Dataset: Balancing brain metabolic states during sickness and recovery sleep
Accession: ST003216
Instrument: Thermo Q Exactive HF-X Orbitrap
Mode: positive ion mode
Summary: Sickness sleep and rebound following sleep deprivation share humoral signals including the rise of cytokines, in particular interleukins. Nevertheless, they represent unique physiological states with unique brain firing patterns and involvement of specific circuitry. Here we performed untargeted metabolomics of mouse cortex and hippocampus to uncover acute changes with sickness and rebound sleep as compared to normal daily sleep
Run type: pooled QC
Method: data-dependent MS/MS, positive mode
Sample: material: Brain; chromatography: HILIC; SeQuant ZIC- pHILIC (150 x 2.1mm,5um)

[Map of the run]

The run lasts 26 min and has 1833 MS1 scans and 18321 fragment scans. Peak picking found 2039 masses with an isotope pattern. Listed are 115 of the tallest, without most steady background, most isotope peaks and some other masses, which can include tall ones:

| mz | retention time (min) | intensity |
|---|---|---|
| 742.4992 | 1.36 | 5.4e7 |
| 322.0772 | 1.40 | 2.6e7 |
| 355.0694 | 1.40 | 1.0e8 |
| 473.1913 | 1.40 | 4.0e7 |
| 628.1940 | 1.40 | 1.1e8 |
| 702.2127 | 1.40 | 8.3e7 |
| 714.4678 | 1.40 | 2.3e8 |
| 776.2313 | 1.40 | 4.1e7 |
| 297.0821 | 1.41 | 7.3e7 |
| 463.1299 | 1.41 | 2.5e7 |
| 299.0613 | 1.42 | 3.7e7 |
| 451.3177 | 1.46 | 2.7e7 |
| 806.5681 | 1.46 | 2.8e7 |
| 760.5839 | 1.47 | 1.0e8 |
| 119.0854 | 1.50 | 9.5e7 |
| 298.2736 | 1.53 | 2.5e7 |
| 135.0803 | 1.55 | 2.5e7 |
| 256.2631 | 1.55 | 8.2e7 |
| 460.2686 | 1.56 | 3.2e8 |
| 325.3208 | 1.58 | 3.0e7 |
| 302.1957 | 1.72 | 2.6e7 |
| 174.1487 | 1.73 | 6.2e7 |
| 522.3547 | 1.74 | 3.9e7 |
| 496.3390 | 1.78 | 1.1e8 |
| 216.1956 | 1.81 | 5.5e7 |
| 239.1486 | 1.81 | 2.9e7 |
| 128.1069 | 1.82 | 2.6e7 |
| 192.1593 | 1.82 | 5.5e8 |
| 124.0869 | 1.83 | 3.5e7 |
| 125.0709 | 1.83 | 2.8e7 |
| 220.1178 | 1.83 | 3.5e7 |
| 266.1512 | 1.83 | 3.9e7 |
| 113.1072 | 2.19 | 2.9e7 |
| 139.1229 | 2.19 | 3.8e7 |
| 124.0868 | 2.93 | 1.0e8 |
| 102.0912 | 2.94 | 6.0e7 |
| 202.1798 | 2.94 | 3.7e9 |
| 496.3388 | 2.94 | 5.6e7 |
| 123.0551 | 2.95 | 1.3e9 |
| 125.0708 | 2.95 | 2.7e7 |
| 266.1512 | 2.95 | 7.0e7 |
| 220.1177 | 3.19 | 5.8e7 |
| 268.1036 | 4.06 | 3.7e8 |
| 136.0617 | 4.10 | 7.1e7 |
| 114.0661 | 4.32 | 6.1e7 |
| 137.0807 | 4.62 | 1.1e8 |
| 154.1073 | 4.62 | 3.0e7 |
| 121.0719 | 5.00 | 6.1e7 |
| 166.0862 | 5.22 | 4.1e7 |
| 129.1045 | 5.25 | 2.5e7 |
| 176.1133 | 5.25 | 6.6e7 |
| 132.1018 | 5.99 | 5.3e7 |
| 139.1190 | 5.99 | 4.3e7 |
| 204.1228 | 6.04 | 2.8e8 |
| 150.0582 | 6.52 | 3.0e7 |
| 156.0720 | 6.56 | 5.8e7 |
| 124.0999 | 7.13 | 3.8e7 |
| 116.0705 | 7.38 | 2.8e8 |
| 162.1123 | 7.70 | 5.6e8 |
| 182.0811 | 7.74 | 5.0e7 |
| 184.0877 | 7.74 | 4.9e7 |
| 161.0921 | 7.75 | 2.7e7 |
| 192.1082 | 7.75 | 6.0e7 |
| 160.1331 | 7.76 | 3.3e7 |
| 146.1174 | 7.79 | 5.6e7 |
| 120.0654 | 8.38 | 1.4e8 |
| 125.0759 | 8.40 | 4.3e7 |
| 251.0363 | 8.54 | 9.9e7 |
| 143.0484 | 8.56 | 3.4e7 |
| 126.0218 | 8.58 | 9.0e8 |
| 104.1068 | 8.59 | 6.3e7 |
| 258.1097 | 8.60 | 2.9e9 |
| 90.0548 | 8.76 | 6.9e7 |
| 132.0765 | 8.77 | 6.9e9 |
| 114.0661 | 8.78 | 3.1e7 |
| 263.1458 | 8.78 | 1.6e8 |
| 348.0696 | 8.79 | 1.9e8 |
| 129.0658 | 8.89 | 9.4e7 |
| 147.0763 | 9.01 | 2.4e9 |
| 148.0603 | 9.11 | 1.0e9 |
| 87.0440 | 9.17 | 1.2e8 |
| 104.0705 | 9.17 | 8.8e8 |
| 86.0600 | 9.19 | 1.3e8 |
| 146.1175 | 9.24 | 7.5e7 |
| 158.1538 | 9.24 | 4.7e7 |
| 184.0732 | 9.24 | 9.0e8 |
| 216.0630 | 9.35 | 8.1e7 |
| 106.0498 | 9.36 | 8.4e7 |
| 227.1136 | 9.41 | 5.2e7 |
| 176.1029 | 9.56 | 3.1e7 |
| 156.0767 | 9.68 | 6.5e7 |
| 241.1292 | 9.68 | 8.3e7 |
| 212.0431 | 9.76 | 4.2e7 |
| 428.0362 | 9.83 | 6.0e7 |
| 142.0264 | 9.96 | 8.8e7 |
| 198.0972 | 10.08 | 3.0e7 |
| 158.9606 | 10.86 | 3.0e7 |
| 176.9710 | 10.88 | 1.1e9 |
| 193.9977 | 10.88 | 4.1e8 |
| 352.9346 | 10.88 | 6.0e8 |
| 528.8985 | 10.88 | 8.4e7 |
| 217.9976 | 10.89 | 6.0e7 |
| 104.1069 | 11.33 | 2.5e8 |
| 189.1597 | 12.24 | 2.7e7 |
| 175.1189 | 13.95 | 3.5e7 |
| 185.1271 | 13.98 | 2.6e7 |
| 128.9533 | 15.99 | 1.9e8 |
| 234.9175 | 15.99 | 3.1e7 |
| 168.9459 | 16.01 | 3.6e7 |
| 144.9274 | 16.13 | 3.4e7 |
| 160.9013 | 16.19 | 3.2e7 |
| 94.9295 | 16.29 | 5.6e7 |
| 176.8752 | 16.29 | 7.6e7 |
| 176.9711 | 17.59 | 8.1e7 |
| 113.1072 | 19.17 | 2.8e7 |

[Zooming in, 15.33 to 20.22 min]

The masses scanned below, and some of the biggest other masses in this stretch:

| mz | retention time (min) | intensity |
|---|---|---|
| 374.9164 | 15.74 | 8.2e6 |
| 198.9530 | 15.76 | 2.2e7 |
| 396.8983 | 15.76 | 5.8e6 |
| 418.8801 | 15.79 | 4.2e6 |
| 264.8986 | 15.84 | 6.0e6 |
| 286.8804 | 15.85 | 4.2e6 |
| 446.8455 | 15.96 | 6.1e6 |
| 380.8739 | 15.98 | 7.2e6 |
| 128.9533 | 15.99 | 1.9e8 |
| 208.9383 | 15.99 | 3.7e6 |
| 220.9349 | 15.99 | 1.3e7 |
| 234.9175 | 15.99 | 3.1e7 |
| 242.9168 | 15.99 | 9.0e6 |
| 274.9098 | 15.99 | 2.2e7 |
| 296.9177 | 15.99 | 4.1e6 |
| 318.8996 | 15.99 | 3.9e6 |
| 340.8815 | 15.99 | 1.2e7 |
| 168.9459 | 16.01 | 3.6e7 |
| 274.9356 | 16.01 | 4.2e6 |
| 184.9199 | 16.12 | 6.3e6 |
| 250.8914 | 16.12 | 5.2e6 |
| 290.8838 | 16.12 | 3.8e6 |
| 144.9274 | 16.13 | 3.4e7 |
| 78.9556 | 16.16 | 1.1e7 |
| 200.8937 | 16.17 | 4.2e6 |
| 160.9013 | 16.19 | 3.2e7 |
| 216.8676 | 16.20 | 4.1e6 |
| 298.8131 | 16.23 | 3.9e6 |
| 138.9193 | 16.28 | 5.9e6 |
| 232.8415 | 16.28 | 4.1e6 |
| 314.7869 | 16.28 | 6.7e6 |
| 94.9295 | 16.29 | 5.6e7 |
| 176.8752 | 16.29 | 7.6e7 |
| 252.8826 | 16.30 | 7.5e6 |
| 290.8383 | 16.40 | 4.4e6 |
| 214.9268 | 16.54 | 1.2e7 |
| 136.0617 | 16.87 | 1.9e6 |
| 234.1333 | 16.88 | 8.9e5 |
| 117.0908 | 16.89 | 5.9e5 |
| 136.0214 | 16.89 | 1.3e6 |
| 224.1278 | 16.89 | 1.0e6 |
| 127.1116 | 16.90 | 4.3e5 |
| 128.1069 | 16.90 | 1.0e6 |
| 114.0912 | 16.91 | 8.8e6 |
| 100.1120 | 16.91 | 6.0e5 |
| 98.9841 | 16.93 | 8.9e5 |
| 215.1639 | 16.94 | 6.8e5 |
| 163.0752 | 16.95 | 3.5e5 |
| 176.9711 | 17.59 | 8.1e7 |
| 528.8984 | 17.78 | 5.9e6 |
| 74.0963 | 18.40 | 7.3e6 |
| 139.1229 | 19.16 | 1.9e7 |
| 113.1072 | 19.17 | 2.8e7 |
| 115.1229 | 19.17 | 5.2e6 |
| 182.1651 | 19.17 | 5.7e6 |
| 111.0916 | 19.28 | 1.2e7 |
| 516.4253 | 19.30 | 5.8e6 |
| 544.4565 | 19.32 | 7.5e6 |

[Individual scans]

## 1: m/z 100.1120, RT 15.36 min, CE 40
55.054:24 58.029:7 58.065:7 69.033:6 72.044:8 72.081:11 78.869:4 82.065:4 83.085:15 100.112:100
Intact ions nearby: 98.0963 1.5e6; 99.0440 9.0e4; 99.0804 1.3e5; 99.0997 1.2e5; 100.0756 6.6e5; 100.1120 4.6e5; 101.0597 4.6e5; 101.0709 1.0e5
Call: Ion C6H14N+, likely [M+H]+ of C6H13N; structure open. Estimated probability 0.84. The spectrum may be mixed.
Structure candidates for C6H13N [M+H]+, most likely first: Cyclohexylamine, NC1CCCCC1 (0.12); 2,2,3,3-tetramethylaziridine, CC1(C)NC1(C)C (0.04); none of these (0.84)
Fragment ions: 100.112: C6H14N+ precursor; 83.085: C6H11+ (loss of NH3); 72.081: C4H10N+ (loss of C2H4); 58.065: C3H8N+ (loss of C3H6); 55.054: C4H7+ (loss of C2H7N)

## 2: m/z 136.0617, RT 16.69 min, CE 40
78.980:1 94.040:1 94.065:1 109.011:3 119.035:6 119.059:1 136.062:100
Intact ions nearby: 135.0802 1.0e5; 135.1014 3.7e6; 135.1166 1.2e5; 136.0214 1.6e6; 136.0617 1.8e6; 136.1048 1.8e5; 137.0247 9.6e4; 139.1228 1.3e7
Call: The ion is C5H6N5+. Estimated probability 1.00.
Fragment ions: 136.062: C5H6N5+ precursor; 119.035: C5H3N4+ (loss of NH3); 94.040: C4H4N3+ (loss of CH2N2)

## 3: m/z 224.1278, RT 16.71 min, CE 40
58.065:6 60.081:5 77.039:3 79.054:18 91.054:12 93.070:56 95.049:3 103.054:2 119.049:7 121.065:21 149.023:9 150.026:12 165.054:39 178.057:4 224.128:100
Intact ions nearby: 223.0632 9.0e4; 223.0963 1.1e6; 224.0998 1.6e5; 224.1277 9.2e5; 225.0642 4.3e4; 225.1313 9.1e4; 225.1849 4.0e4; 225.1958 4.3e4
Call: The ion is C12H18NO3+. Estimated probability 1.00.
Structure candidates for C12H18NO3 [M]+, most likely first: tyrosine betaine, C[N+](C)(C)C(Cc1ccc(O)cc1)C(=O)O (0.10); C[N+](C)(C)CC(OC(=O)O)c1ccccc1 (in silico) (0.05); none of these (0.85)
Fragment ions: 224.128: C12H18NO3+ precursor; 165.054: C9H9O3+ (loss of C3H9N); 121.065: C8H9O+; 119.049: C8H7O+; 103.054: C8H7+; 95.049: C6H7O+; 93.070: C7H9+; 91.054: C7H7+; 79.054: C6H7+; 77.039: C6H5+; 60.081: C3H10N+; 58.065: C3H8N+

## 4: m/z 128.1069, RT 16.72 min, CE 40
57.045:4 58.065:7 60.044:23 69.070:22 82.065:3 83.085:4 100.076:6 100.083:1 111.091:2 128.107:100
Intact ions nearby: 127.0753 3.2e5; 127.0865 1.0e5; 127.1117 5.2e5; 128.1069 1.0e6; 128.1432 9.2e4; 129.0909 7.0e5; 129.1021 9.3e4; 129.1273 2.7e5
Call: The ion is C7H14NO+. Estimated probability 1.00.
Structure candidates for C7H13NO [M+H]+, most likely first: N-cyclopentylacetamide, CC(=O)NC1CCCC1 (0.17); 2,4,4-trimethyl-5,6-dihydro-1,3-oxazine, CC1=NC(C)(C)CCO1 (0.04); none of these (0.79)
Fragment ions: 128.107: C7H14NO+ precursor; 100.076: C5H10NO+ (loss of C2H4); 83.085: C6H11+ (loss of CH3NO); 82.065: C5H8N+ (loss of C2H6O); 69.070: C5H9+ (loss of C2H5NO); 60.044: C2H6NO+ (loss of C5H8); 58.065: C3H8N+ (loss of C4H6O)

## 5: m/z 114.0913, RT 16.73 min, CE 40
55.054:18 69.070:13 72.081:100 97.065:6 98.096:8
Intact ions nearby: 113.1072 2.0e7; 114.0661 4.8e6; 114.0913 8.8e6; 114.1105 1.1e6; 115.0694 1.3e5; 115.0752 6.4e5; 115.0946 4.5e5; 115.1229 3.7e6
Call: The ion is C6H12NO+. Estimated probability 0.99.
Fragment ions: 97.065: C6H9O+ (loss of NH3); 72.081: C4H10N+ (loss of C2H2O); 69.070: C5H9+ (loss of CH3NO); 55.054: C4H7+ (loss of C2H5NO)

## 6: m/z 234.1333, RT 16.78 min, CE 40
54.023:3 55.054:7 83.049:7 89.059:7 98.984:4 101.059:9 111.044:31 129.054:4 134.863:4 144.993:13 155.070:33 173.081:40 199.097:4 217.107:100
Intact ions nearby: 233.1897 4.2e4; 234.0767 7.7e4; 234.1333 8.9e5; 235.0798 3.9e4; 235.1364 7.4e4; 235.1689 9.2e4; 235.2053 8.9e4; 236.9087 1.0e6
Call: The ion is C10H20NO5+. Estimated probability 1.00.
Fragment ions: 217.107: C10H17O5+ (loss of NH3); 173.081: C8H13O4+ (loss of C2H7NO); 155.070: C8H11O3+; 129.054: C6H9O3+; 111.044: C6H7O2+; 101.059: C5H9O2+; 89.059: C4H9O2+; 83.049: C5H7O+; 55.054: C4H7+

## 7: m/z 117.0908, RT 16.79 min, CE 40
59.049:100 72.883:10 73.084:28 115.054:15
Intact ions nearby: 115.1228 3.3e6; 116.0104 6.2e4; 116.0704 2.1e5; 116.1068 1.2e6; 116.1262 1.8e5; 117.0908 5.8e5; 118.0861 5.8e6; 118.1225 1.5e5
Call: The ion is C6H13O2+. Estimated probability 1.00.
Fragment ions: 59.049: C3H7O+ (loss of C3H6O)

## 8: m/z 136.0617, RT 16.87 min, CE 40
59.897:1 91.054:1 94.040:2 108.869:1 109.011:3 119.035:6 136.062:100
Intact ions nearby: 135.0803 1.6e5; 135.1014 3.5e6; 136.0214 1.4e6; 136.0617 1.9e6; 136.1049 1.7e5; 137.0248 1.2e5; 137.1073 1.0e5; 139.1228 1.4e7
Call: The ion is C5H6N5+. Estimated probability 1.00. Class: Imidazopyrimidines.
Fragment ions: 136.062: C5H6N5+ precursor; 119.035: C5H3N4+ (loss of NH3); 94.040: C4H4N3+ (loss of CH2N2)

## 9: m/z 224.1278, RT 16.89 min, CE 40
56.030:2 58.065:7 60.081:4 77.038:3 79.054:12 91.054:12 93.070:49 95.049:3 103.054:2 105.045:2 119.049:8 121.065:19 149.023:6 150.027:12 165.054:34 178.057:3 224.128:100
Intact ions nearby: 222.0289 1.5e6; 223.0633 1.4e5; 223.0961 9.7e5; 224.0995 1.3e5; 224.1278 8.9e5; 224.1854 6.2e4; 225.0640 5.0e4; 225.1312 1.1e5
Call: The ion is C12H18NO3+. Estimated probability 1.00.
Structure candidates for C12H18NO3 [M]+, most likely first: tyrosine betaine, C[N+](C)(C)C(Cc1ccc(O)cc1)C(=O)O (0.10); C[N+](C)(C)CC(OC(=O)O)c1ccccc1 (in silico) (0.05); none of these (0.85)
Fragment ions: 224.128: C12H18NO3+ precursor; 165.054: C9H9O3+ (loss of C3H9N); 121.065: C8H9O+; 119.049: C8H7O+; 95.049: C6H7O+; 93.070: C7H9+; 91.054: C7H7+; 79.054: C6H7+; 77.038: C6H5+; 60.081: C3H10N+; 58.065: C3H8N+

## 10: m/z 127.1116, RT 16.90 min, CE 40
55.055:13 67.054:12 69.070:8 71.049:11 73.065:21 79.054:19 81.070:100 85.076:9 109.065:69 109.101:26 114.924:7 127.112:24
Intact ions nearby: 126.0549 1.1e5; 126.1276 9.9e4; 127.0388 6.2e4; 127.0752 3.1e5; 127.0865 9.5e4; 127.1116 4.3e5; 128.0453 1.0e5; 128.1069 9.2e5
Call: Ion C8H15O+, likely [M+H]+ of C8H14O; structure open. Estimated probability 0.92.
Fragment ions: 127.112: C8H15O+ precursor; 109.101: C8H13+ (loss of H2O); 81.070: C6H9+ (loss of C2H6O); 79.054: C6H7+; 73.065: C4H9O+ (loss of C4H6); 71.049: C4H7O+ (loss of C4H8); 69.070: C5H9+ (loss of C3H6O); 67.054: C5H7+ (loss of C3H8O); 55.055: C4H7+ (loss of C4H8O)

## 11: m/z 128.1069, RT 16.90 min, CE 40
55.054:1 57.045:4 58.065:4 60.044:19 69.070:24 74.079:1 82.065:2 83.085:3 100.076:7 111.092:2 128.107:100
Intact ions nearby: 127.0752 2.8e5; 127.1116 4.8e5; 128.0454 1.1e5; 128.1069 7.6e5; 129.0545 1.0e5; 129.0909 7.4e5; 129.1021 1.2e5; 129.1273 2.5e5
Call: The ion is C7H14NO+. Estimated probability 1.00.
Structure candidates for C7H13NO [M+H]+, most likely first: N-cyclopentylacetamide, CC(=O)NC1CCCC1 (0.17); 2,4,4-trimethyl-5,6-dihydro-1,3-oxazine, CC1=NC(C)(C)CCO1 (0.04); none of these (0.79)
Fragment ions: 128.107: C7H14NO+ precursor; 100.076: C5H10NO+ (loss of C2H4); 83.085: C6H11+ (loss of CH3NO); 82.065: C5H8N+ (loss of C2H6O); 69.070: C5H9+ (loss of C2H5NO); 60.044: C2H6NO+ (loss of C5H8); 58.065: C3H8N+ (loss of C4H6O); 55.054: C4H7+ (loss of C3H7NO)

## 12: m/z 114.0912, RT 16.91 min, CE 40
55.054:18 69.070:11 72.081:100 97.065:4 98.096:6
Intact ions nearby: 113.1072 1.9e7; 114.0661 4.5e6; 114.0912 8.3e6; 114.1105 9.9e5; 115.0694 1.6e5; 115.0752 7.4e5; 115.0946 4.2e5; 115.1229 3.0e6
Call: The ion is C6H12NO+. Estimated probability 0.99.
Fragment ions: 97.065: C6H9O+ (loss of NH3); 72.081: C4H10N+ (loss of C2H2O); 69.070: C5H9+ (loss of CH3NO); 55.054: C4H7+ (loss of C2H5NO)

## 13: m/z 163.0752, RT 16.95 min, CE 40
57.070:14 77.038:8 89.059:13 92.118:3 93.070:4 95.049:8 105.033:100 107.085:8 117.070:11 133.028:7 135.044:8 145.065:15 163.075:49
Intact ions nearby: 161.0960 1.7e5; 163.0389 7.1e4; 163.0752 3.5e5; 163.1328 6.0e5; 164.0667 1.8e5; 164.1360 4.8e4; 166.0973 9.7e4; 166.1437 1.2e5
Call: The ion is C10H11O2+. Estimated probability 1.00.
Structure candidates for C10H10O2 [M+H]+, most likely first: Benzoylacetone, CC(=O)CC(=O)c1ccccc1 (0.18); none of these (0.82)
Fragment ions: 163.075: C10H11O2+ precursor; 145.065: C10H9O+ (loss of H2O); 135.044: C8H7O2+ (loss of C2H4); 133.028: C8H5O2+ (loss of C2H6); 117.070: C9H9+ (loss of CH2O2); 107.085: C8H11+ (loss of C2O2); 105.033: C7H5O+ (loss of C3H6O); 95.049: C6H7O+ (loss of C4H4O); 77.038: C6H5+ (loss of C4H6O2)

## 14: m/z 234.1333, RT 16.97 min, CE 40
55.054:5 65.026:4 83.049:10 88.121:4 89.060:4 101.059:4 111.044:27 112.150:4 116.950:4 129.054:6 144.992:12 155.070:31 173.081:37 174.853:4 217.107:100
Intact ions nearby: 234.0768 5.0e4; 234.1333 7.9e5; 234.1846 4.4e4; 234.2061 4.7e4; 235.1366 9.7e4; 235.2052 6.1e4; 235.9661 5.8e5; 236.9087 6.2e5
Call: The ion is C10H20NO5+. Estimated probability 1.00.
Fragment ions: 217.107: C10H17O5+ (loss of NH3); 173.081: C8H13O4+ (loss of C2H7NO); 155.070: C8H11O3+; 129.054: C6H9O3+; 111.044: C6H7O2+; 101.059: C5H9O2+; 83.049: C5H7O+; 55.054: C4H7+

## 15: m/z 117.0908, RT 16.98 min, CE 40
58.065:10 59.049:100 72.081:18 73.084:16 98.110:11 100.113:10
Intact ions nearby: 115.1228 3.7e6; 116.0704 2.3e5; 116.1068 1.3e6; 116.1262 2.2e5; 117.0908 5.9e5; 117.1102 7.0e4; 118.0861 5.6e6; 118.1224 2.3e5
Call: The ion is C6H13O2+. Estimated probability 0.99.
Fragment ions: 59.049: C3H7O+ (loss of C3H6O)

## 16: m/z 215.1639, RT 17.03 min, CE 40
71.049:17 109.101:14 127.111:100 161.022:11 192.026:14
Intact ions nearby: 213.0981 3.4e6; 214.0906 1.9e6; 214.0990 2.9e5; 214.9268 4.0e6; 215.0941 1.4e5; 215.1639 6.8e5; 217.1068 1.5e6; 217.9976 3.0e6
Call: The ion is C12H23O3+. Estimated probability 0.95.
Structure candidates for C12H22O3 [M+H]+, most likely first: 1-(4,5-dimethyloxolan-2-yl)ethyl 2-methylpropanoate, CC(C)C(=O)OC(C)C1CC(C)C(C)O1 (0.24); (3-methyloxiran-2-yl)methyl octanoate, CCCCCCCC(=O)OCC1OC1C (0.09); (2,4,4-trimethyloxolan-2-yl)methyl 2-methylpropanoate, CC(C)C(=O)OCC1(C)CC(C)(C)CO1 (0.05); none of these (0.62)
Fragment ions: 127.111: C8H15O+ (loss of C4H8O2); 109.101: C8H13+; 71.049: C4H7O+

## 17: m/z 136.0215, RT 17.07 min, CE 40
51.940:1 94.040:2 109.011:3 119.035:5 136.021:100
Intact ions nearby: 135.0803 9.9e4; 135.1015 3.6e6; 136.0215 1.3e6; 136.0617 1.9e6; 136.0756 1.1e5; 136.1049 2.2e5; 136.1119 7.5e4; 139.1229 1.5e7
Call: Tentative composition C7H6NS+. The spectrum may be mixed.

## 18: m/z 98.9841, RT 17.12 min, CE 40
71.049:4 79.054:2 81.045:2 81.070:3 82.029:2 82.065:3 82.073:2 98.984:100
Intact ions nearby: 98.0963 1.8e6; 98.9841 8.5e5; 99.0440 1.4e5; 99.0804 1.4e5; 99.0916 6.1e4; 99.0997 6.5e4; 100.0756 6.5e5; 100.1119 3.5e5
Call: Tentative composition H4O4P+. May be an in-source fragment.

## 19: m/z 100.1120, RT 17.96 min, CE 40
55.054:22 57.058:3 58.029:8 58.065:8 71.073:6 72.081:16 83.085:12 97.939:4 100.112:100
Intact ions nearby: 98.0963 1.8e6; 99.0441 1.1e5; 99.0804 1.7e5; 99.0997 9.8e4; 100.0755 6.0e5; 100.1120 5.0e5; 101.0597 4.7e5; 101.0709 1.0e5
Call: Ion C6H14N+, likely [M+H]+ of C6H13N; structure open. Estimated probability 0.85. The spectrum may be mixed.
Structure candidates for C6H13N [M+H]+, most likely first: Cyclohexylamine, NC1CCCCC1 (0.12); 2,2,3,3-tetramethylaziridine, CC1(C)NC1(C)C (0.04); none of these (0.84)
Fragment ions: 100.112: C6H14N+ precursor; 83.085: C6H11+ (loss of NH3); 72.081: C4H10N+ (loss of C2H4); 58.065: C3H8N+ (loss of C3H6); 55.054: C4H7+ (loss of C2H7N)

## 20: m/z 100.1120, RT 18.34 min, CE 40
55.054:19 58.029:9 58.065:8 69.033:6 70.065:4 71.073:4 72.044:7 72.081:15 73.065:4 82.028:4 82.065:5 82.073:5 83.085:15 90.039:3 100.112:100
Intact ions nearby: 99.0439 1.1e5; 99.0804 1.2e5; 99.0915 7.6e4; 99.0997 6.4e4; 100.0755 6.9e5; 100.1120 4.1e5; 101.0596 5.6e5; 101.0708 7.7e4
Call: Ion C6H14N+, likely [M+H]+ of C6H13N; structure open. Estimated probability 0.81. The spectrum may be mixed.
Structure candidates for C6H13N [M+H]+, most likely first: Cyclohexylamine, NC1CCCCC1 (0.12); 2,2,3,3-tetramethylaziridine, CC1(C)NC1(C)C (0.04); none of these (0.84)
Fragment ions: 100.112: C6H14N+ precursor; 83.085: C6H11+ (loss of NH3); 72.081: C4H10N+ (loss of C2H4); 70.065: C4H8N+ (loss of C2H6); 58.065: C3H8N+ (loss of C3H6); 55.054: C4H7+ (loss of C2H7N)

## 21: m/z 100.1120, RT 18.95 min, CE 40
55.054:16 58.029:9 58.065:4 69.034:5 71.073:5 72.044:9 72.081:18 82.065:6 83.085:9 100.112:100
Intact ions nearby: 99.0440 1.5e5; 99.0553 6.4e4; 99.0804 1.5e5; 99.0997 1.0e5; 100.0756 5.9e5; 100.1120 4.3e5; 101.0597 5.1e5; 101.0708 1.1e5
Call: Ion C6H14N+, likely [M+H]+ of C6H13N; structure open. Estimated probability 0.81. The spectrum may be mixed.
Structure candidates for C6H13N [M+H]+, most likely first: Cyclohexylamine, NC1CCCCC1 (0.12); 2,2,3,3-tetramethylaziridine, CC1(C)NC1(C)C (0.04); none of these (0.84)
Fragment ions: 100.112: C6H14N+ precursor; 83.085: C6H11+ (loss of NH3); 72.081: C4H10N+ (loss of C2H4); 58.065: C3H8N+ (loss of C3H6); 55.054: C4H7+ (loss of C2H7N)

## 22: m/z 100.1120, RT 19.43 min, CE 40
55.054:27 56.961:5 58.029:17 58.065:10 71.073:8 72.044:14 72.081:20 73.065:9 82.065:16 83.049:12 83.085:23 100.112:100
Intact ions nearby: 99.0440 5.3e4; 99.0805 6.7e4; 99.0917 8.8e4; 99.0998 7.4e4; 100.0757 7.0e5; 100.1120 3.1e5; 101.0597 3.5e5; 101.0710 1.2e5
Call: Tentative composition C6H14N+. This spectrum alone may not be enough to confirm it. Estimated probability 0.77. The spectrum may be mixed.
Structure candidates for C6H13N [M+H]+, most likely first: Cyclohexylamine, NC1CCCCC1 (0.24); 2,2,3-trimethylcyclopropan-1-amine, CC1C(N)C1(C)C (0.03); none of these (0.73)
Fragment ions: 100.112: C6H14N+ precursor; 83.085: C6H11+ (loss of NH3); 72.081: C4H10N+ (loss of C2H4); 58.065: C3H8N+ (loss of C3H6); 55.054: C4H7+ (loss of C2H7N)

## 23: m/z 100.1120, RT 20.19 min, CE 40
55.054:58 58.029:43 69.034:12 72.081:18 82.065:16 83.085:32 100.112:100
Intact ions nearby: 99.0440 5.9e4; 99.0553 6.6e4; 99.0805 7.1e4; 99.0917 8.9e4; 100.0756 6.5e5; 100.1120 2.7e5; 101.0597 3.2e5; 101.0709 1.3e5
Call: Neutral formula C6H13N ([M+H]+); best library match Cyclohexylamine, SMILES NC1CCCCC1. No standard was run, so an isomer is possible.
Fragment ions: 100.112: C6H14N+ precursor; 83.085: C6H11+ (loss of NH3); 55.054: C4H7+ (loss of C2H7N)

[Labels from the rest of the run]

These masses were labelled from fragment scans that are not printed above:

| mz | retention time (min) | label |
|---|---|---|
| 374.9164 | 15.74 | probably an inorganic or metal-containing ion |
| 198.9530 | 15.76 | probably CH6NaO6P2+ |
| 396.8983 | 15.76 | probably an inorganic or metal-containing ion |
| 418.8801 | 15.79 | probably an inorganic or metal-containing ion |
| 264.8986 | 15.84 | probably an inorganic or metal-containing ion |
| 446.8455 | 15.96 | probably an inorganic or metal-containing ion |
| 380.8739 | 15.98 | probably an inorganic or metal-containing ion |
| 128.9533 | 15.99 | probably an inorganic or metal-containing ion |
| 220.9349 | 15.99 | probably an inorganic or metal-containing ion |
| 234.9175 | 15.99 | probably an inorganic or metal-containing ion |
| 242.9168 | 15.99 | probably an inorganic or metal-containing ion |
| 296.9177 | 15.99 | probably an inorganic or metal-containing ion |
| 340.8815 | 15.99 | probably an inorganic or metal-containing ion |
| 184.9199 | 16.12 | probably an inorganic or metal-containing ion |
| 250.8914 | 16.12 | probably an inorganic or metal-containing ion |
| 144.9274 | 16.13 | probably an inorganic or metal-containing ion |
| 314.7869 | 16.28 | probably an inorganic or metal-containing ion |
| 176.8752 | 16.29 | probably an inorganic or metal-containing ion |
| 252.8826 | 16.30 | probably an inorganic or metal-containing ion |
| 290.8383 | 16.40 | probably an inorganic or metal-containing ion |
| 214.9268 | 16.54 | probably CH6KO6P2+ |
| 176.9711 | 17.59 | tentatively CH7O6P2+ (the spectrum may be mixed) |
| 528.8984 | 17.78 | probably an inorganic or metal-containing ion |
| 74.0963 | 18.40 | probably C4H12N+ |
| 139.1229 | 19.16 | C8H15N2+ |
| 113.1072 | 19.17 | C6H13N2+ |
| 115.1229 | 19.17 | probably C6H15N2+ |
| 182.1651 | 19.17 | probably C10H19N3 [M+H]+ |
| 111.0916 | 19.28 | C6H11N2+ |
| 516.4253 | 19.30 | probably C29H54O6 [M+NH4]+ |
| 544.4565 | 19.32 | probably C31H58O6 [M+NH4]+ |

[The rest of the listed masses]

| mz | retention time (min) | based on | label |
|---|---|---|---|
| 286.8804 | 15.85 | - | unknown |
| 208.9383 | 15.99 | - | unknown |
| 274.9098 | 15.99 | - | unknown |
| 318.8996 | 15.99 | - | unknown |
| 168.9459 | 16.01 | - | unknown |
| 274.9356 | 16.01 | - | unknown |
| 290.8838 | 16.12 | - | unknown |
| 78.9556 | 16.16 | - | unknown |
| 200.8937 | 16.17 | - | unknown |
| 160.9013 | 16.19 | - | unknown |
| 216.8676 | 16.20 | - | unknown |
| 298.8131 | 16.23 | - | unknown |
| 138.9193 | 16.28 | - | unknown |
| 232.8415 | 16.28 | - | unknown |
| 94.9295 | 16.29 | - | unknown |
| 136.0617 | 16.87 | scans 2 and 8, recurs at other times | C5H6N5+ (perhaps background, or a peak's tail) |
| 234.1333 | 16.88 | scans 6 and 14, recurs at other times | C10H20NO5+ (perhaps background, or a peak's tail) |
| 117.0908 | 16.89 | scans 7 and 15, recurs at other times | C6H13O2+ (perhaps background, or a peak's tail) |
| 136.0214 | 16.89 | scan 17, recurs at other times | tentatively C7H6NS+ (the spectrum may be mixed) (perhaps background, or a peak's tail) |
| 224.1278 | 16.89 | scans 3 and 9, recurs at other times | C12H18NO3+ (perhaps background, or a peak's tail) |
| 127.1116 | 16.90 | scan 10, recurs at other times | probably C8H14O [M+H]+ (perhaps background, or a peak's tail) |
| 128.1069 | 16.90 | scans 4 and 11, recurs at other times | C7H14NO+ (perhaps background, or a peak's tail) |
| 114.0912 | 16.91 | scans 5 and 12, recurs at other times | C6H12NO+ (perhaps background, or a peak's tail) |
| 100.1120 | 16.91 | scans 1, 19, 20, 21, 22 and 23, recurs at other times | putatively Cyclohexylamine, C6H13N [M+H]+, usually a lab contaminant (perhaps background, or a peak's tail) |
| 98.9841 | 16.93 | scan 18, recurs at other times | tentatively H4O4P+ (perhaps background, or a peak's tail) |
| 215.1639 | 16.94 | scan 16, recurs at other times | C12H23O3+ (perhaps background, or a peak's tail) |
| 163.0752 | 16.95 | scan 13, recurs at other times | C10H11O2+ (perhaps background, or a peak's tail) |